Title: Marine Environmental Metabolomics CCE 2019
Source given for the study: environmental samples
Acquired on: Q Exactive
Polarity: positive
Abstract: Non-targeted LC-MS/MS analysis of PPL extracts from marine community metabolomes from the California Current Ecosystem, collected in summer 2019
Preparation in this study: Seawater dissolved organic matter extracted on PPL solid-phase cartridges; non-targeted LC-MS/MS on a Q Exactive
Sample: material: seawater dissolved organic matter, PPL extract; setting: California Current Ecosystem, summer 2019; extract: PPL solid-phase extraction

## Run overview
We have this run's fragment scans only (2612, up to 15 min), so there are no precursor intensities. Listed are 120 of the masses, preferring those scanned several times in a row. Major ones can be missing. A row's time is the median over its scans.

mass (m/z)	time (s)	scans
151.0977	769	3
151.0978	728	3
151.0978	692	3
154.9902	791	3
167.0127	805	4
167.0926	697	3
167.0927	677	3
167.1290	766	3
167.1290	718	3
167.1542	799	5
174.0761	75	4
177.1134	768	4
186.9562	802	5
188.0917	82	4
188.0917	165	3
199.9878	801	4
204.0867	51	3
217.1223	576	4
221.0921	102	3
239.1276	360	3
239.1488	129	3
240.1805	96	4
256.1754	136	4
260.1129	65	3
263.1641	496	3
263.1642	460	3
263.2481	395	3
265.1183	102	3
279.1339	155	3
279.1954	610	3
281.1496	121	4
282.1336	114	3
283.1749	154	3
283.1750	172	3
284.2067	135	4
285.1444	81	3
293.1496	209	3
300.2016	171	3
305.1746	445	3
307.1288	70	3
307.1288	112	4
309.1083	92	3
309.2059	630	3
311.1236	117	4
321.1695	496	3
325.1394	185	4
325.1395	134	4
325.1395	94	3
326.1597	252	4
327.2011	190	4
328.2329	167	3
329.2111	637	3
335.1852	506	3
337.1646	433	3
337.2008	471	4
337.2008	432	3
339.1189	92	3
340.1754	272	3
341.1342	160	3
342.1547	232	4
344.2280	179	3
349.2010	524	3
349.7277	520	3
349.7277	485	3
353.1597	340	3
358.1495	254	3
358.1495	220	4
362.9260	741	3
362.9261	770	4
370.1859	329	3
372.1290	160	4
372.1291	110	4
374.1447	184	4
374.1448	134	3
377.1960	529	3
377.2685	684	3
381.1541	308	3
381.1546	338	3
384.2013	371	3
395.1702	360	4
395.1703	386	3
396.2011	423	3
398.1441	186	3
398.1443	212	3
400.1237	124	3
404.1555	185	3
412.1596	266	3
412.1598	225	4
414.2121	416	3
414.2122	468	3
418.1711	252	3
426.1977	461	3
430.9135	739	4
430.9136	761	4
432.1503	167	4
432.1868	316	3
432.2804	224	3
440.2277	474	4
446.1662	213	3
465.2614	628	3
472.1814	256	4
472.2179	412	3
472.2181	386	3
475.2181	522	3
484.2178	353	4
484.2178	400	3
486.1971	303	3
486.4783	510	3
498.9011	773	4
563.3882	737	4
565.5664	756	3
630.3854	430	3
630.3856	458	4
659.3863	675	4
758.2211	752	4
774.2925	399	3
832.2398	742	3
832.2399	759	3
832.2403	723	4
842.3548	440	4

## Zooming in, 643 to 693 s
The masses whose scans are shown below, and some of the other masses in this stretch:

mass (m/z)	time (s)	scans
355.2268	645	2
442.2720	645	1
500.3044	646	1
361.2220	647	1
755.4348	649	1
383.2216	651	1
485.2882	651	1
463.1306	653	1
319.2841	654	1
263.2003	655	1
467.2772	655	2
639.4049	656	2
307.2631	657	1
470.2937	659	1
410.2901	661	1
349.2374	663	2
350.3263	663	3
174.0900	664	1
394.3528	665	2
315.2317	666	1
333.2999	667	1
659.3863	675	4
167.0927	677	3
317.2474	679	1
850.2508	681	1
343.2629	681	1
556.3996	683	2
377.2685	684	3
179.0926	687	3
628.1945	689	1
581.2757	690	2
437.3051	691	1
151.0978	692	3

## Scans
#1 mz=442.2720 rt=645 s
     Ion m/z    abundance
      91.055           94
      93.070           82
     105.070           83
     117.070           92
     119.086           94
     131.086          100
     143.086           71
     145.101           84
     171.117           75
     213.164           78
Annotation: By mass alone: 131.086 C10H11+, 119.086 C9H11+, 117.070 C9H9+, 105.070 C8H9+, 91.055 C7H7+.

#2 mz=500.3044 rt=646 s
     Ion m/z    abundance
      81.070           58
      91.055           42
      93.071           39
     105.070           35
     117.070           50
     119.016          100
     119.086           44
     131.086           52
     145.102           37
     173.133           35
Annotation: Assigned product ions: 131.086 C10H11+, 119.086 C9H11+, 119.016 C4H7O2S+, 117.070 C9H9+, 91.055 C7H7+, 81.070 C6H9+. C26H46NO6S+; most likely C26H42O6S as [M+NH4]+. No structure assigned.

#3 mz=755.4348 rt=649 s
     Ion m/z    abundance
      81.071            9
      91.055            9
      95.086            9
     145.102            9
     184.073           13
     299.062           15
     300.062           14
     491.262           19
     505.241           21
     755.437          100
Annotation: By mass alone: 95.086 C7H11+, 81.071 C6H9+.

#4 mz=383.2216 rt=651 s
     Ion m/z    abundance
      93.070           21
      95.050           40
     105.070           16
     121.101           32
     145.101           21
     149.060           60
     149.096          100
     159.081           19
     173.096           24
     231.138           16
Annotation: Fragment formulas: 173.096 C12H13O+, 149.096 C10H13O+, 149.060 C9H9O2+, 121.101 C9H13+, 95.050 C6H7O+, 93.070 C7H9+. The ion is C24H31O4+.

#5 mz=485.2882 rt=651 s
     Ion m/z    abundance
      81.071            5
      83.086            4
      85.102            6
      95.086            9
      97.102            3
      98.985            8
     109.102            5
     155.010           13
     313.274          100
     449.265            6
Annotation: Peaks explained: 313.274 C19H37O3+, 155.010 C3H8O5P+, 95.086 C7H11+. Lipid LPG 16:0 (C22H45O9P, [M+H]+); chains and positions are not fixed.

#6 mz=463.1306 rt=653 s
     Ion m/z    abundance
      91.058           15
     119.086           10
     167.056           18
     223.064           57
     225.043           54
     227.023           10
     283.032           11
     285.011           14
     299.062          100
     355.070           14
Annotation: Likely siloxane background ion.

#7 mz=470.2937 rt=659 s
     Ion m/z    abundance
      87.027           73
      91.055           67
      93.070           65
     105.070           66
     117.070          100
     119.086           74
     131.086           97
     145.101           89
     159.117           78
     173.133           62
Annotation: Fragment formulas: 159.117 C12H15+, 131.086 C10H11+, 117.070 C9H9+. Ion formula probably C25H44NO5S+.

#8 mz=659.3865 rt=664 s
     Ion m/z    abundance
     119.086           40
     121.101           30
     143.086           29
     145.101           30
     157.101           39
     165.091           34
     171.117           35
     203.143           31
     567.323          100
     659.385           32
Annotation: By mass alone: 157.101 C12H13+, 143.086 C11H11+, 121.101 C9H13+, 119.086 C9H11+.

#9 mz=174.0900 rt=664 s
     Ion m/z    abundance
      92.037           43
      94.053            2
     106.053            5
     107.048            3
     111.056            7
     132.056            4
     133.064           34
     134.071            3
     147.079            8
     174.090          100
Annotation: Mass differences fit HCN to 147.079. By mass alone: 134.071 C7H8N3+, 132.056 C7H6N3+.

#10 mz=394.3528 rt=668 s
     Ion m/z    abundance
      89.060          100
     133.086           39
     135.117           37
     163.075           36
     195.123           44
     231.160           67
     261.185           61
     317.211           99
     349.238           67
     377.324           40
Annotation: Fragment formulas: 195.123 C8H19O5+, 135.117 C10H15+. Ion formula probably C21H48NO5+.

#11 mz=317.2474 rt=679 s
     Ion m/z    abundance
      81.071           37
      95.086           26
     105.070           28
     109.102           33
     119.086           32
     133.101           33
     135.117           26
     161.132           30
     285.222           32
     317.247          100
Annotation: Assigned ions: 109.102 C8H13+, 81.071 C6H9+. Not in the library, but it fragments like FA 20:5 ethyl ester offset by -14.0157 = -CH2. Ion C21H33O2+, neutral C21H32O2. Probably one CH2 fewer (demethylated form or lower homolog); the site is not known.

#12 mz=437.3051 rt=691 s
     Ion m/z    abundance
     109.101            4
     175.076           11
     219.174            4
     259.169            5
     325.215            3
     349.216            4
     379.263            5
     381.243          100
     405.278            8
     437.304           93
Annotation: Assigned product ions: 381.243 C25H33O3+, 219.174 C15H23O+, 175.076 C11H11O2+, 109.101 C8H13+. The ion is C29H41O3+.

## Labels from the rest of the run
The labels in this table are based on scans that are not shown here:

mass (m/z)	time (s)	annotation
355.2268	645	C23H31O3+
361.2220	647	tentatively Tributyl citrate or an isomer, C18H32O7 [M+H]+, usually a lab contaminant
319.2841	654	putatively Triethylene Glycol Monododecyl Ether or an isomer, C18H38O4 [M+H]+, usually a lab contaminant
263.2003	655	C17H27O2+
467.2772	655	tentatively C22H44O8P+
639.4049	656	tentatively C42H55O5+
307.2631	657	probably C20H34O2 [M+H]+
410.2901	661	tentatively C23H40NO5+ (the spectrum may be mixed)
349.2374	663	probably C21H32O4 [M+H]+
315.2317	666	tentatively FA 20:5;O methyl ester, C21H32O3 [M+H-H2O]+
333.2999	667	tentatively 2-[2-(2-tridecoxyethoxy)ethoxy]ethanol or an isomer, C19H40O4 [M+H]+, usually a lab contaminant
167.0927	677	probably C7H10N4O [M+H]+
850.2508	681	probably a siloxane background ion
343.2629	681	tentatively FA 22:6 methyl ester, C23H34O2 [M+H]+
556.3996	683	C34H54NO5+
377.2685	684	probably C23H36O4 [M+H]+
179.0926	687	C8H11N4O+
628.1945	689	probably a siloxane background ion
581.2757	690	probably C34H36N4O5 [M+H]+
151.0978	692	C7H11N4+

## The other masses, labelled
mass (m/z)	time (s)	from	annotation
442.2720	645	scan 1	unknown
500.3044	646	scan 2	probably C26H42O6S [M+NH4]+
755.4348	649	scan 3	unknown
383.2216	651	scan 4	C24H31O4+
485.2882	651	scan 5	LPG 16:0, C22H45O9P [M+H]+
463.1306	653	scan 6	probably a siloxane background ion
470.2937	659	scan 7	tentatively C25H44NO5S+
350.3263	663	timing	probably [M+NH4]+ of the molecule that gives 333.2999 (tentatively 2-[2-(2-tridecoxyethoxy)ethoxy]ethanol or an isomer), usually a lab contaminant
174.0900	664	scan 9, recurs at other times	unknown (perhaps background, or a peak's tail)
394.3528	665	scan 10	tentatively C21H48NO5+, in a PEG-type series, so probably a contaminant
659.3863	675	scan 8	unknown
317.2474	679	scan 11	C21H33O2+
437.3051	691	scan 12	C29H41O3+

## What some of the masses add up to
- At 667 s, 2 masses probably come from one molecule, tentatively 2-[2-(2-tridecoxyethoxy)ethoxy]ethanol or an isomer (C19H40O4), usually a lab contaminant: 333.2999 [M+H]+ and 350.3263 [M+NH4]+.